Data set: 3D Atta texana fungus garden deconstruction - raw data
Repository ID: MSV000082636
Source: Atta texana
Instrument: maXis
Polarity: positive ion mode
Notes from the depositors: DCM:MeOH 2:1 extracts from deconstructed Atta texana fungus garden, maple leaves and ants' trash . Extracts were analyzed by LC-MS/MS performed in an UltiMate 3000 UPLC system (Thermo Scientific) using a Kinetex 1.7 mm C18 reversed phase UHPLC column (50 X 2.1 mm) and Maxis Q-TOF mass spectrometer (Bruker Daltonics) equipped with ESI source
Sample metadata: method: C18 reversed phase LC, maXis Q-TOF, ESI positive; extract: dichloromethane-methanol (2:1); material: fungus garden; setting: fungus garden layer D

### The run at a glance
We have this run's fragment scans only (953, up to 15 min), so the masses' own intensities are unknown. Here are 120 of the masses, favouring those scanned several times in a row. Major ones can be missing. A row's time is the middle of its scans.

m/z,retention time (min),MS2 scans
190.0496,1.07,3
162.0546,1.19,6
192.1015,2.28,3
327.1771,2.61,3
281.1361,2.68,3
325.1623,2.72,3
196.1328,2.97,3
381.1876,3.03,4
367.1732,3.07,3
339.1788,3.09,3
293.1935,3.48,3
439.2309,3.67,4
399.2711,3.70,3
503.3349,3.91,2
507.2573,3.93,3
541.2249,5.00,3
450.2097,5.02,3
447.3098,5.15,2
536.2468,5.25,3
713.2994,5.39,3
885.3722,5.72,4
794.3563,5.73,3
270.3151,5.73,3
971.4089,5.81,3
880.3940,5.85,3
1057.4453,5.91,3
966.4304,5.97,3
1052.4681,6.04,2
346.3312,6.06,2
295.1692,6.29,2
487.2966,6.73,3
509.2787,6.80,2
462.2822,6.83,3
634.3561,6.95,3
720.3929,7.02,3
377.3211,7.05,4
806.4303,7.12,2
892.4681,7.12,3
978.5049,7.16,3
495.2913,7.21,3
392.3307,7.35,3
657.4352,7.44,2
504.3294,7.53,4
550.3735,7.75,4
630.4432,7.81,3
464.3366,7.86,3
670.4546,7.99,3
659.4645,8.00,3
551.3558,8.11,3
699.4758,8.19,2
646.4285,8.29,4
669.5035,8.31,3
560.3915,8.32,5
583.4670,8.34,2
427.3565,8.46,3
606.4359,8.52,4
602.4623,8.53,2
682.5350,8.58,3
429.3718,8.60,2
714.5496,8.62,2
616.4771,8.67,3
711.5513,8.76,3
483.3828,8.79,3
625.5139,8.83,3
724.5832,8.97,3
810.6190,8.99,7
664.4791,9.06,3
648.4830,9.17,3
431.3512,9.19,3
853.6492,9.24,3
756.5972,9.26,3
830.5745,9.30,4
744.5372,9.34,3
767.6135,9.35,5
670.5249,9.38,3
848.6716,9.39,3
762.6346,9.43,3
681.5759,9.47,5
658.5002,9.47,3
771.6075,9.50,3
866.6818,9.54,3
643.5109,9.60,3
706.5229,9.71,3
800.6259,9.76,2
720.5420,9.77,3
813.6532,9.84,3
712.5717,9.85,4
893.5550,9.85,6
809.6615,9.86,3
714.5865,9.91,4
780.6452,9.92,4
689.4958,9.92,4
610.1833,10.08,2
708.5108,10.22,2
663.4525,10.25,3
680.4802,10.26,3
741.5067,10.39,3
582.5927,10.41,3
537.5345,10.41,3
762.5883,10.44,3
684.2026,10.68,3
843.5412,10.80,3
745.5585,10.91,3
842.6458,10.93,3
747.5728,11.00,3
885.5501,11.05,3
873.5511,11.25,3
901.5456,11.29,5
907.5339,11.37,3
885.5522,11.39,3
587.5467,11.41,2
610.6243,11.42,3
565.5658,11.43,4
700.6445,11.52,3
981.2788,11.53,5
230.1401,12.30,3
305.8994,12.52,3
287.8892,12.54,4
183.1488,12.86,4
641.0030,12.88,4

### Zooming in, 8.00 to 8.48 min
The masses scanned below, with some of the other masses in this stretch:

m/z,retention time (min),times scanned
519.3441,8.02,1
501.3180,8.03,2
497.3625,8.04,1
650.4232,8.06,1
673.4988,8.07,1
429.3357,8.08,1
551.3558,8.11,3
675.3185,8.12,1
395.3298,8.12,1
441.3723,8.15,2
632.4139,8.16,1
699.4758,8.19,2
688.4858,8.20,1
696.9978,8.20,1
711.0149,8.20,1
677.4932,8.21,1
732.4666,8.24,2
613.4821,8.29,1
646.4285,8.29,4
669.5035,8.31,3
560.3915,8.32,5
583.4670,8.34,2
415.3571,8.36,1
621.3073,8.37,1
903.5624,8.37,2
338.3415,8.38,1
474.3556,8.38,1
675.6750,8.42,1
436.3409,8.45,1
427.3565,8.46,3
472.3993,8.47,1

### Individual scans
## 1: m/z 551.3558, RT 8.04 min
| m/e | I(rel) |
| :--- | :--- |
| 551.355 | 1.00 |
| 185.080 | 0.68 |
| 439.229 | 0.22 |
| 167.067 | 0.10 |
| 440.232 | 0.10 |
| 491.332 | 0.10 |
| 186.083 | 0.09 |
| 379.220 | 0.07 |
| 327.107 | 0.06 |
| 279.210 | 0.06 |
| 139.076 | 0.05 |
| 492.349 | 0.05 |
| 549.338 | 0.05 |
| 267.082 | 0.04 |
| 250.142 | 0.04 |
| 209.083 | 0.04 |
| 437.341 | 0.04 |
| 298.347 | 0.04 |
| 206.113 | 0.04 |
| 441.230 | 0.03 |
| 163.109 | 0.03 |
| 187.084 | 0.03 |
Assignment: Ion C29H52NaO8+, likely [M+Na]+ of C29H52O8; structure open. This scan alone may not settle the call. Confidence 0.78.
Fragment ions:
- 139.076: C8H11O2+
- 163.109: C9H16NaO+
- 167.067: C7H12NaO3+
- 185.080: C9H13O4+
- 279.210: C21H27+
- 439.229: C21H36NaO8+
- 491.332: C27H48NaO6+
- 551.355: C29H52NaO8+ (precursor)

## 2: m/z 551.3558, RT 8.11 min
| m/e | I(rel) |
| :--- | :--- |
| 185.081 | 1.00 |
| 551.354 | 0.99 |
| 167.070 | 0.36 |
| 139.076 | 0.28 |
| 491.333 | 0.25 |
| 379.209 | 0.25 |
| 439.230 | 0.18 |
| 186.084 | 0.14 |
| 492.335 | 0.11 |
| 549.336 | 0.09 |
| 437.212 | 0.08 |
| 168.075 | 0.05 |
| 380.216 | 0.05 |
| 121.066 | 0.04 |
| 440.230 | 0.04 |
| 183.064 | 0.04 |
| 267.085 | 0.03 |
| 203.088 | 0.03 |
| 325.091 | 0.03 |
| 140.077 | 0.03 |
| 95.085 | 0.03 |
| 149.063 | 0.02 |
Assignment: Ion C29H52NaO8+, likely [M+Na]+ of C29H52O8; structure open. Confidence 0.84.
Fragment ions:
- 139.076: C8H11O2+
- 167.070: C9H11O3+
- 185.081: C9H13O4+
- 379.209: C19H32NaO6+
- 437.212: C21H34NaO8+
- 439.230: C21H36NaO8+
- 491.333: C27H48NaO6+
- 551.354: C29H52NaO8+ (precursor)

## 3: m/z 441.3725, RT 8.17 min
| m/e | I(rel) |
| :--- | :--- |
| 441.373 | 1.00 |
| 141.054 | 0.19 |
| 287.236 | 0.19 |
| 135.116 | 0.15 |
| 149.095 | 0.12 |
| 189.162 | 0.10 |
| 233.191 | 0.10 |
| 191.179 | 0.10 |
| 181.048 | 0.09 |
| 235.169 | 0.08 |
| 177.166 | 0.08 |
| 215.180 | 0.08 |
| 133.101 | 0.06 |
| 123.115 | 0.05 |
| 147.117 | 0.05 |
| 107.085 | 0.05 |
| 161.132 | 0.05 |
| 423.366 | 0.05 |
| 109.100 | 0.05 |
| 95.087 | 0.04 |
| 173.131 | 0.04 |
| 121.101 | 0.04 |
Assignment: Likely 11-oxo-alpha-amyrin, CC1CCC2(C)CCC3(C)C(=CC(=O)C4C5(C)CCC(O)C(C)(C)C5CCC43C)C2C1C (C30H48O2, [M+H]+). Confidence 0.70. Likely class: Prenol lipids.
Fragment ions:
- 107.085: C8H11+
- 109.100: C8H13+
- 121.101: C9H13+
- 133.101: C10H13+
- 135.116: C10H15+
- 147.117: C11H15+
- 149.095: C10H13O+
- 161.132: C12H17+
- 191.179: C14H23+
- 215.180: C16H23+
- 233.191: C16H25O+
- 235.169: C15H23O2+
- 287.236: C20H31O+
- 441.373: C30H49O2+ (precursor)
Ranked candidates for C30H48O2 [M+H]+:
- 11-oxo-alpha-amyrin, CC1CCC2(C)CCC3(C)C(=CC(=O)C4C5(C)CCC(O)C(C)(C)C5CCC43C)C2C1C (0.70)
- 11-oxo-beta-amyrin, CC1(C)CCC2(C)CCC3(C)C(=CC(=O)C4C5(C)CCC(O)C(C)(C)C5CCC43C)C2C1 (0.16)
- other (0.14)

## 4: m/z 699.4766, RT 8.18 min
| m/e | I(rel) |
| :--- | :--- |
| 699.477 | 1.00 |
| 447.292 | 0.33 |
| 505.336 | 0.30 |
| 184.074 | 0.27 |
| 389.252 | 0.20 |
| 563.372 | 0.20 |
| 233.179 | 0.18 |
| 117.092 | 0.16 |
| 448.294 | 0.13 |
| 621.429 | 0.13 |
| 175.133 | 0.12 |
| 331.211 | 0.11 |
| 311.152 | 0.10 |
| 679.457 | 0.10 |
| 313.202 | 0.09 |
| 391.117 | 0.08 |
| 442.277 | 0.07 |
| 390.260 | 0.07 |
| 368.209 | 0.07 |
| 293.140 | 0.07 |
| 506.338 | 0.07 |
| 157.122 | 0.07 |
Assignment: Mass differences fit C6H6 to 621.429. By mass alone: 157.122 C9H17O2+.

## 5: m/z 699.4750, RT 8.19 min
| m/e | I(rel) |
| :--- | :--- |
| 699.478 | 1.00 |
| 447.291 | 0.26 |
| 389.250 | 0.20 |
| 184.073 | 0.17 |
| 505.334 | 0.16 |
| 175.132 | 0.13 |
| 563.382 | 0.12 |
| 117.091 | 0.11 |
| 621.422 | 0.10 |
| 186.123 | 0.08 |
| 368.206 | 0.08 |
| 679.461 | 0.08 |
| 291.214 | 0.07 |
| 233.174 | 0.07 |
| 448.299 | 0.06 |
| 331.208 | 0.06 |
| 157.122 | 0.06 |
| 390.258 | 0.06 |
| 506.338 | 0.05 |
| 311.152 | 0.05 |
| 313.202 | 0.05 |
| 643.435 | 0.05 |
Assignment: By mass alone: 157.122 C9H17O2+, 117.091 C6H13O2+.

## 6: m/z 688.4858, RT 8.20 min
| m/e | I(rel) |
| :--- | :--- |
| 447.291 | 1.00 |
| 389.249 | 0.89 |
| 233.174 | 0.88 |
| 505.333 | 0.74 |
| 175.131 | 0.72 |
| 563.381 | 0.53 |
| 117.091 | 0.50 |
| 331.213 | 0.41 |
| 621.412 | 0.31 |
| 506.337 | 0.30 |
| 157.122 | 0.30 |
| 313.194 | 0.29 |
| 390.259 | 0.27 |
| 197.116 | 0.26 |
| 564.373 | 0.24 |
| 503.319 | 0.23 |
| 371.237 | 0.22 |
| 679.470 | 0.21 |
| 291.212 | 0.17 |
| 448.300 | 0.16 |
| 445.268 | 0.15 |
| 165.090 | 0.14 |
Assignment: Tentative composition C37H71NO8P+. This ion alone may not settle the call.

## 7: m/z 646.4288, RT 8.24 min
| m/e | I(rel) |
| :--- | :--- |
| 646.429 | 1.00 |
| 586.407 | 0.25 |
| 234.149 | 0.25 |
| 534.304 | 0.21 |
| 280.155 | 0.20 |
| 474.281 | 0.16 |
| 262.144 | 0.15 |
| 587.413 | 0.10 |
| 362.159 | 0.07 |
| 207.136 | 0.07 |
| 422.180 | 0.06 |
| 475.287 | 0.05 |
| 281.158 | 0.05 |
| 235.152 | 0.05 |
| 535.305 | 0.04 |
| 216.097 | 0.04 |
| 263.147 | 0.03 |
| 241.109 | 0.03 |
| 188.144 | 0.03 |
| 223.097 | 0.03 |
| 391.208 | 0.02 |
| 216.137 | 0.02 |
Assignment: Ion C35H61NNaO8+, likely [M+Na]+ of C35H61NO8; structure open. This scan alone may not settle the call. Confidence 0.70.
Fragment ions:
- 188.144: C13H18N+
- 207.136: C11H20NaO2+
- 216.137: C14H18NO+
- 223.097: C12H15O4+
- 234.149: C14H20NO2+
- 241.109: C15H15NO2+•
- 262.144: C15H20NO3+
- 280.155: C15H22NO4+
- 391.208: C20H32NaO6+
- 422.180: C19H29NNaO8+
- 474.281: C25H41NNaO6+
- 534.304: C27H45NNaO8+
- 586.407: C33H57NNaO6+
- 646.429: C35H61NNaO8+ (precursor)

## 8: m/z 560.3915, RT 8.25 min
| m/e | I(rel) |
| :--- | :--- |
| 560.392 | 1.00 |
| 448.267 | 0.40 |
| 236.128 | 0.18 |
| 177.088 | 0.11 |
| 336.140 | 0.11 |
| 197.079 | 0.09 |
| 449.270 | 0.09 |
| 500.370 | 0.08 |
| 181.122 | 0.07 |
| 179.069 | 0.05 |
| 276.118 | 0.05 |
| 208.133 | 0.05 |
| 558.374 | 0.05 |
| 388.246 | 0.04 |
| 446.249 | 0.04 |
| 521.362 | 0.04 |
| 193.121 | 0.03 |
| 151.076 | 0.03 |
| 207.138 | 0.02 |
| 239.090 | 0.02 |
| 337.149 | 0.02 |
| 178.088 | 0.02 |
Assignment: Ion C31H55NNaO6+, likely [M+Na]+ of C31H55NO6; structure open. This scan alone may not settle the call. Confidence 0.76.
Fragment ions:
- 151.076: C9H11O2+
- 177.088: C9H14NaO2+
- 181.122: C11H17O2+
- 197.079: C8H14NaO4+
- 207.138: C13H19O2+
- 208.133: C12H18NO2+
- 236.128: C13H18NO3+
- 239.090: C10H16NaO5+
- 388.246: C21H35NNaO4+
- 446.249: C23H37NNaO6+
- 448.267: C23H39NNaO6+
- 500.370: C29H51NNaO4+
- 560.392: C31H55NNaO6+ (precursor)

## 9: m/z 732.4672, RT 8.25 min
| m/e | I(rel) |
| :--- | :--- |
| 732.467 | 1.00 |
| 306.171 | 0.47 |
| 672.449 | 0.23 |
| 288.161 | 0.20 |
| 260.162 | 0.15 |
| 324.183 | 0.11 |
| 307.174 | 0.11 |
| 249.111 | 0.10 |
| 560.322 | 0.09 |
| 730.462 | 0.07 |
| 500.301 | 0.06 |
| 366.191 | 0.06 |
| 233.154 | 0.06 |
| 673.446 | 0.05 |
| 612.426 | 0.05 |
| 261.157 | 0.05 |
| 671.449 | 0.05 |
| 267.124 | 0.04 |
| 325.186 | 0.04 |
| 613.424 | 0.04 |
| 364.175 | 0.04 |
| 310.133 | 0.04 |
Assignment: Mass differences fit C2H4O2 to 672.449.

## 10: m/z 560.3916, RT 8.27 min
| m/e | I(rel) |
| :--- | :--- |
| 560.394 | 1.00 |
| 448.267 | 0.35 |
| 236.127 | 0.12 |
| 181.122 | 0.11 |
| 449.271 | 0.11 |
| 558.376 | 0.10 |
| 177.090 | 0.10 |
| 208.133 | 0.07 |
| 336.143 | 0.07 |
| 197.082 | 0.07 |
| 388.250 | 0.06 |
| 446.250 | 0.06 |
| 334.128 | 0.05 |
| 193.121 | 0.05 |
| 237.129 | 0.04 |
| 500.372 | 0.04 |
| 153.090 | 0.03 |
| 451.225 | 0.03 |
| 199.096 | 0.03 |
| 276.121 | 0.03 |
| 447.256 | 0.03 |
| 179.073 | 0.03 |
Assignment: Ion C31H55NNaO6+, likely [M+Na]+ of C31H55NO6; structure open. This scan alone may not settle the call. Confidence 0.78.
Fragment ions:
- 177.090: C11H13O2+
- 181.122: C11H17O2+
- 199.096: C10H15O4+
- 208.133: C12H18NO2+
- 446.250: C23H37NNaO6+
- 448.267: C23H39NNaO6+
- 560.394: C31H55NNaO6+ (precursor)

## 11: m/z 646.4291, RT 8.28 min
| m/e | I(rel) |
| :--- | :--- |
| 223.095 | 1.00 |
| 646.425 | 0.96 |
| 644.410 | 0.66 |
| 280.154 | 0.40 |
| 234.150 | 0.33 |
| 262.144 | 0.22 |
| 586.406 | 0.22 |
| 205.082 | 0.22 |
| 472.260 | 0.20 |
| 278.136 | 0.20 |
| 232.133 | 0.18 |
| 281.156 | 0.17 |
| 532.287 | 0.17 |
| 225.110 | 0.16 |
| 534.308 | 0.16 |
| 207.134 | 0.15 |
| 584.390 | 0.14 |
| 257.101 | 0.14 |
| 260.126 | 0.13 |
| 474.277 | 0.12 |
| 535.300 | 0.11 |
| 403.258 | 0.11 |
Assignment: Ion C35H61NNaO8+, likely [M+Na]+ of C35H61NO8; structure open. This scan alone may not settle the call. Confidence 0.71.
Fragment ions:
- 207.134: C11H20NaO2+
- 223.095: C10H16NaO4+
- 225.110: C10H18NaO4+
- 232.133: C14H18NO2+
- 234.150: C14H20NO2+
- 257.101: C12H17O6+
- 260.126: C13H19NNaO3+
- 262.144: C15H20NO3+
- 278.136: C13H21NNaO4+
- 280.154: C15H22NO4+
- 532.287: C27H43NNaO8+
- 584.390: C33H55NNaO6+
- 586.406: C33H57NNaO6+
- 646.425: C35H61NNaO8+ (precursor)

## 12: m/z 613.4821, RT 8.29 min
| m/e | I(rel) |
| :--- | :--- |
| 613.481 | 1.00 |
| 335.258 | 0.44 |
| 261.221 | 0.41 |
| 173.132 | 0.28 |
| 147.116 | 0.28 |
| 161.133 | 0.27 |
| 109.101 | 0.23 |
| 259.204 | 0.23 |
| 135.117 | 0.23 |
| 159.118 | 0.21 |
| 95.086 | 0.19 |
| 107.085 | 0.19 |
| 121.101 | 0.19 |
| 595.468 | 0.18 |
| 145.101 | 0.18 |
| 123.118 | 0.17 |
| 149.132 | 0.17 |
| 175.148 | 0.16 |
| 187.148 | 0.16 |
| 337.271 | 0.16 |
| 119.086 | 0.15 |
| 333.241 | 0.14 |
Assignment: Ion C39H65O5+, likely [M+H]+ of C39H64O5; structure open. Confidence 0.97. Likely class: Glycerolipids.
Fragment ions:
- 107.085: C8H11+
- 109.101: C8H13+
- 119.086: C9H11+
- 121.101: C9H13+
- 123.118: C9H15+
- 135.117: C10H15+
- 145.101: C11H13+
- 147.116: C11H15+
- 149.132: C11H17+
- 173.132: C13H17+
- 175.148: C13H19+
- 187.148: C14H19+
- 261.221: C18H29O+
- 333.241: C21H33O3+
- 335.258: C21H35O3+
- 613.481: C39H65O5+ (precursor)

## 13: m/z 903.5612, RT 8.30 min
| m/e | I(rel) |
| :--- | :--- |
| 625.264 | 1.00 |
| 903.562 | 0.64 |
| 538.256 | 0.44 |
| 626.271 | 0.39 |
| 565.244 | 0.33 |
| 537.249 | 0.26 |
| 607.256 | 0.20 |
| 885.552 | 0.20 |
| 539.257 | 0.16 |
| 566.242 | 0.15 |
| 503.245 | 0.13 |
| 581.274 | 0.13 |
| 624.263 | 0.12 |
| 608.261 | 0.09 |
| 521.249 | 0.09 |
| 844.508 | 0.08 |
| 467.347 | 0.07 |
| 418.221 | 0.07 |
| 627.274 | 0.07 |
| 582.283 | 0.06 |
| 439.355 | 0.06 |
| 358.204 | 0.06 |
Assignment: Tentative composition C55H75N4O7+. This scan alone may not settle the call. Confidence 0.81.
Fragment ions:
- 418.221: C23H32NO6+
- 467.347: C26H47N2O5+
- 537.249: C32H33N4O4+
- 565.244: C33H33N4O5+
- 566.242: C34H34N2O6+•
- 581.274: C34H37N4O5+
- 582.283: C36H40NO6+
- 607.256: C35H35N4O6+
- 625.264: C35H37N4O7+
- 626.271: C35H38N4O7+•
- 885.552: C55H73N4O6+
- 903.562: C55H75N4O7+ (precursor)

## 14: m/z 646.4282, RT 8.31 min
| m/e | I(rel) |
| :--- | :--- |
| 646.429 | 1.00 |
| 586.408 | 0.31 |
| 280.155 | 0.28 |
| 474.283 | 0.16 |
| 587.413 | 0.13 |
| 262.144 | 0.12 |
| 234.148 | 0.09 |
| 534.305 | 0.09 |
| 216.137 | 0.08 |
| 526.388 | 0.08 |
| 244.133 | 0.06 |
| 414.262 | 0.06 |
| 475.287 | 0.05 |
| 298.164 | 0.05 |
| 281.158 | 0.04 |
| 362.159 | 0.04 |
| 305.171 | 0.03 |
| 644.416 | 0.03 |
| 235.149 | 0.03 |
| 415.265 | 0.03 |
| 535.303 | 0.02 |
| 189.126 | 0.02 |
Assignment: Tentative composition C35H61NNaO8+. Confidence 0.69.
Fragment ions:
- 216.137: C14H18NO+
- 234.148: C14H20NO2+
- 235.149: C18H19+
- 244.133: C15H18NO2+
- 262.144: C15H20NO3+
- 280.155: C15H22NO4+
- 298.164: C15H24NO5+
- 305.171: C16H26NaO4+
- 362.159: C17H25NNaO6+
- 414.262: C23H37NNaO4+
- 474.283: C25H41NNaO6+
- 534.305: C27H45NNaO8+
- 586.408: C33H57NNaO6+
- 646.429: C35H61NNaO8+ (precursor)

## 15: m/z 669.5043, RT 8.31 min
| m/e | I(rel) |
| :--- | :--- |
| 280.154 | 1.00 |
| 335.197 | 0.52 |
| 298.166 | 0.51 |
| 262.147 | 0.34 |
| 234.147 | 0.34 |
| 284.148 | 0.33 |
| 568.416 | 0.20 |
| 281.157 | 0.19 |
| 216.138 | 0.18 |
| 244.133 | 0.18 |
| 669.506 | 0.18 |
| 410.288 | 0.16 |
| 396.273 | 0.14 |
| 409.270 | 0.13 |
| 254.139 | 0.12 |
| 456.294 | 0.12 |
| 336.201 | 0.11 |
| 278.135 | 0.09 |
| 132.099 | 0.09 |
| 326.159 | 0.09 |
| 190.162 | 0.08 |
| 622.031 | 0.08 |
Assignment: Ranked ion formulas (unconfirmed): C37H69N2O8+, score 0.39.

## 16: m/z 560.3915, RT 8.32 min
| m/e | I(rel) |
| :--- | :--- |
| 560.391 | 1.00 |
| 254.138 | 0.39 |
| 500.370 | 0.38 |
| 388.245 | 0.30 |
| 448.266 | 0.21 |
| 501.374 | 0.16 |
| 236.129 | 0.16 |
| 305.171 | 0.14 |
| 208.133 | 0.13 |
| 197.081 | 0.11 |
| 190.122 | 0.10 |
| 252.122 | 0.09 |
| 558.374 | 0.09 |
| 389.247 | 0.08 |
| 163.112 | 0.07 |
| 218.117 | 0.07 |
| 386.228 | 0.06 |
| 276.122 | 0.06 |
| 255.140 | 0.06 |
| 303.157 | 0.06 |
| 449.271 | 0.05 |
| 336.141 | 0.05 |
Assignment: Ion C31H55NNaO6+, likely [M+Na]+ of C31H55NO6; structure open. Confidence 0.84.
Fragment ions:
- 163.112: C11H15O+
- 190.122: C12H16NO+
- 197.081: C10H13O4+
- 208.133: C12H18NO2+
- 218.117: C13H16NO2+
- 236.129: C13H18NO3+
- 252.122: C13H18NO4+
- 254.138: C13H20NO4+
- 276.122: C15H18NO4+
- 303.157: C16H24NaO4+
- 305.171: C16H26NaO4+
- 336.141: C15H23NNaO6+
- 386.228: C21H33NNaO4+
- 388.245: C21H35NNaO4+
- 448.266: C23H39NNaO6+
- 500.370: C29H51NNaO4+
- 560.391: C31H55NNaO6+ (precursor)

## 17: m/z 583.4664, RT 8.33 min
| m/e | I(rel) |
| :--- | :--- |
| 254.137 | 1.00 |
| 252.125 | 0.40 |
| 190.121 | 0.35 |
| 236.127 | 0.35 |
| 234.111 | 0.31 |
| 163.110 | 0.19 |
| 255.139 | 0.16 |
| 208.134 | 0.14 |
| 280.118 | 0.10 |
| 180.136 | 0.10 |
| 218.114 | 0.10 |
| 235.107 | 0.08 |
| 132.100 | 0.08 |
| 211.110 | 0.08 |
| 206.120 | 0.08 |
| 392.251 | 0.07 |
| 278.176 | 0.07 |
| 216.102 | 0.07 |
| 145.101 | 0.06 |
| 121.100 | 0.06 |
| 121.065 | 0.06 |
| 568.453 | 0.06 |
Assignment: By mass alone: 145.101 C11H13+, 121.100 C9H13+, 121.065 C8H9O+.

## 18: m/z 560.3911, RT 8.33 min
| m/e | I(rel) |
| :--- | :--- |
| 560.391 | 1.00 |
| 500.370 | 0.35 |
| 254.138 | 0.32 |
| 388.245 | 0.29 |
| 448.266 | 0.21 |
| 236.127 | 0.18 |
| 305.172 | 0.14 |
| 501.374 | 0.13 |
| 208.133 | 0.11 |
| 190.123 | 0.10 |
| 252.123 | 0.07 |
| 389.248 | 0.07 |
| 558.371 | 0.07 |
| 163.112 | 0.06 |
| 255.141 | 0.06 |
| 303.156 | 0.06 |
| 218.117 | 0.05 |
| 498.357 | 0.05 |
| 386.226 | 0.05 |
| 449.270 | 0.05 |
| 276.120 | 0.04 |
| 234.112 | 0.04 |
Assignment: Ion C31H55NNaO6+, likely [M+Na]+ of C31H55NO6; structure open. Confidence 0.84.
Fragment ions:
- 163.112: C11H15O+
- 190.123: C12H16NO+
- 208.133: C12H18NO2+
- 218.117: C13H16NO2+
- 234.112: C13H16NO3+
- 236.127: C13H18NO3+
- 252.123: C13H18NO4+
- 254.138: C13H20NO4+
- 276.120: C13H19NNaO4+
- 303.156: C16H24NaO4+
- 305.172: C16H26NaO4+
- 388.245: C21H35NNaO4+
- 448.266: C23H39NNaO6+
- 500.370: C29H51NNaO4+
- 560.391: C31H55NNaO6+ (precursor)

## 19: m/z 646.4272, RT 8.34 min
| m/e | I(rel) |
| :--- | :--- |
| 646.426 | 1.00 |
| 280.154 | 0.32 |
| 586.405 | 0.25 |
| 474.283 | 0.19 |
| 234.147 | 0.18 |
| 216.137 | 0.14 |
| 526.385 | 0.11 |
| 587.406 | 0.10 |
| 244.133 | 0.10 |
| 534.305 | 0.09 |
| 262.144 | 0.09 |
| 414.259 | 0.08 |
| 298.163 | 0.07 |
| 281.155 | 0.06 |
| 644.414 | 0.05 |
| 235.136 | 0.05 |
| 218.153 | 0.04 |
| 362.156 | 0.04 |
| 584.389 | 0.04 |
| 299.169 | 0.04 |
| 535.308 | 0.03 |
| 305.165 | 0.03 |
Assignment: Ion C35H61NNaO8+, likely [M+Na]+ of C35H61NO8; structure open. Confidence 0.73.
Fragment ions:
- 216.137: C14H18NO+
- 218.153: C14H20NO+
- 234.147: C12H21NNaO2+
- 235.136: C17H17N+•
- 244.133: C15H18NO2+
- 262.144: C15H20NO3+
- 280.154: C15H22NO4+
- 299.169: C12H27O8+
- 362.156: C17H25NNaO6+
- 474.283: C25H41NNaO6+
- 526.385: C31H53NNaO4+
- 534.305: C27H45NNaO8+
- 584.389: C33H55NNaO6+
- 586.405: C33H57NNaO6+
- 646.426: C35H61NNaO8+ (precursor)

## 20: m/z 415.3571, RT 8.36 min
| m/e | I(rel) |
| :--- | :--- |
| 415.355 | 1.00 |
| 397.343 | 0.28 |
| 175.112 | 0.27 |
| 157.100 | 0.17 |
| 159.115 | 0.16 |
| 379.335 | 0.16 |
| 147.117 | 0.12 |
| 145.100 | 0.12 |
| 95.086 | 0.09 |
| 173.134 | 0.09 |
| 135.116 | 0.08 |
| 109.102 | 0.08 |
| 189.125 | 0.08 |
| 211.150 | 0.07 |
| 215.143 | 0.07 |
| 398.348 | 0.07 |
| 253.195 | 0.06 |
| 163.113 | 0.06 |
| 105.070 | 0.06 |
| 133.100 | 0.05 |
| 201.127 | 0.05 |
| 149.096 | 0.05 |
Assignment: Ion formula C28H47O2+; adduct and structure open. This scan alone may not settle the call.

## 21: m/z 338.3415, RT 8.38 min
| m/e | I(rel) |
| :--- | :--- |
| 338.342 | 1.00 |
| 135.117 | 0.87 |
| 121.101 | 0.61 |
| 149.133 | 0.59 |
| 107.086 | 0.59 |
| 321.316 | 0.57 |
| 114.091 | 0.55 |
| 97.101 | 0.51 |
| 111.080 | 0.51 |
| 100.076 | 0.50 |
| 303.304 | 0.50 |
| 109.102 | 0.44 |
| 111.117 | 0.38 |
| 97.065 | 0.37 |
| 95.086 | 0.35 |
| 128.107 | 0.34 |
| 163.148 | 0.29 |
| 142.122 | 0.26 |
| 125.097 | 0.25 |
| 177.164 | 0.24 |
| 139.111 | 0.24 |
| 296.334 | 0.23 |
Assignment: Ion formula C22H44NO+; adduct and structure open. Confidence 1.00. Likely class: Fatty Acyls.
Fragment ions:
- 95.086: C7H11+
- 97.065: C6H9O+
- 97.101: C7H13+
- 100.076: C5H10NO+
- 107.086: C8H11+
- 111.080: C7H11O+
- 111.117: C8H15+
- 114.091: C6H12NO+
- 121.101: C9H13+
- 125.097: C8H13O+
- 128.107: C7H14NO+
- 135.117: C10H15+
- 139.111: C9H15O+
- 142.122: C8H16NO+
- 149.133: C11H17+
- 163.148: C12H19+
- 177.164: C13H21+
- 303.304: C22H39+
- 321.316: C22H41O+
- 338.342: C22H44NO+ (precursor)

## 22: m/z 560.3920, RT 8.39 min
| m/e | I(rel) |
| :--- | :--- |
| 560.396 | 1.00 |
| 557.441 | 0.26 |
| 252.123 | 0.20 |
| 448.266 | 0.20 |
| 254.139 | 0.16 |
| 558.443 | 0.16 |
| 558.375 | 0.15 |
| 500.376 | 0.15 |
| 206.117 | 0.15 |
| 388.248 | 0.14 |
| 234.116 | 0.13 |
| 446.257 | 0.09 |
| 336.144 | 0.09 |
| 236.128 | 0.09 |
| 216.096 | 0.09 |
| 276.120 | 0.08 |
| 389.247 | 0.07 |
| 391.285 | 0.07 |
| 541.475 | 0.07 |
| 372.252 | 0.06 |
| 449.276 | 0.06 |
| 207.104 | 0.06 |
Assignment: Not annotated.

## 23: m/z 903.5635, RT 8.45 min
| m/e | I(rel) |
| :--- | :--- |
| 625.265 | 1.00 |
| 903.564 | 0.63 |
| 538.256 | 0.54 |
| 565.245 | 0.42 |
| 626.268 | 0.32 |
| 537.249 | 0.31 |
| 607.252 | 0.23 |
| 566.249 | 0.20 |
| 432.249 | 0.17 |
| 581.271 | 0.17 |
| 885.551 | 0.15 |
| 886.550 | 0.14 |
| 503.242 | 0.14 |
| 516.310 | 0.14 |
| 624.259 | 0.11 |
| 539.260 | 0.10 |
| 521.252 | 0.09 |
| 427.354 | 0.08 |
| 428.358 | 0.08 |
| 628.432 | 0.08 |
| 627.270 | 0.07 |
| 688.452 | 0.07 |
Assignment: Tentative composition C55H75N4O7+. This scan alone may not settle the call. Confidence 0.77.
Fragment ions:
- 427.354: C24H47N2O4+
- 432.249: C23H34N3O5+
- 516.310: C33H42NO4+
- 537.249: C32H33N4O4+
- 565.245: C33H33N4O5+
- 607.252: C35H35N4O6+
- 624.259: C35H36N4O7+•
- 625.265: C35H37N4O7+
- 628.432: C36H58N3O6+
- 885.551: C55H73N4O6+
- 903.564: C55H75N4O7+ (precursor)

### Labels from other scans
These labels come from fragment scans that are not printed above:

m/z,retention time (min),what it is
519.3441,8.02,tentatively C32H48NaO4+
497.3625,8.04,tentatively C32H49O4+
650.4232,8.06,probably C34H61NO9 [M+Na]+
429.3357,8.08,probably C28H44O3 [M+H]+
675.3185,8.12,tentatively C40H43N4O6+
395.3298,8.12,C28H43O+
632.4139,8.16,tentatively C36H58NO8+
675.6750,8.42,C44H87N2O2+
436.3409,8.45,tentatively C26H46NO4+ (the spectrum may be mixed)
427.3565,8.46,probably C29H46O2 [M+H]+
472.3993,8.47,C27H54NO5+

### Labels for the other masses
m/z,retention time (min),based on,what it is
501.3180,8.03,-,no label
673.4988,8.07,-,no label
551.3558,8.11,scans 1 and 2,probably C29H52O8 [M+Na]+
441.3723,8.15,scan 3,"likely 11-oxo-alpha-amyrin, C30H48O2 [M+H]+"
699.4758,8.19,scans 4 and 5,no label
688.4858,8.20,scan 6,tentatively C37H71NO8P+
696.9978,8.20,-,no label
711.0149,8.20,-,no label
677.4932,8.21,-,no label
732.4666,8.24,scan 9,no label
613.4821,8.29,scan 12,probably C39H64O5 [M+H]+
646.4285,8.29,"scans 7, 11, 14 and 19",probably C35H61NO8 [M+Na]+
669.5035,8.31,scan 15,no label
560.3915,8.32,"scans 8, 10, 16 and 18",probably C31H55NO6 [M+Na]+
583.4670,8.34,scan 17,no label
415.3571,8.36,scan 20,probably C28H47O2+
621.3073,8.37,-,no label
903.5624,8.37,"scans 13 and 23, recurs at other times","tentatively C55H75N4O7+ (perhaps background, or a peak's tail)"
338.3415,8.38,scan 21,C22H44NO+
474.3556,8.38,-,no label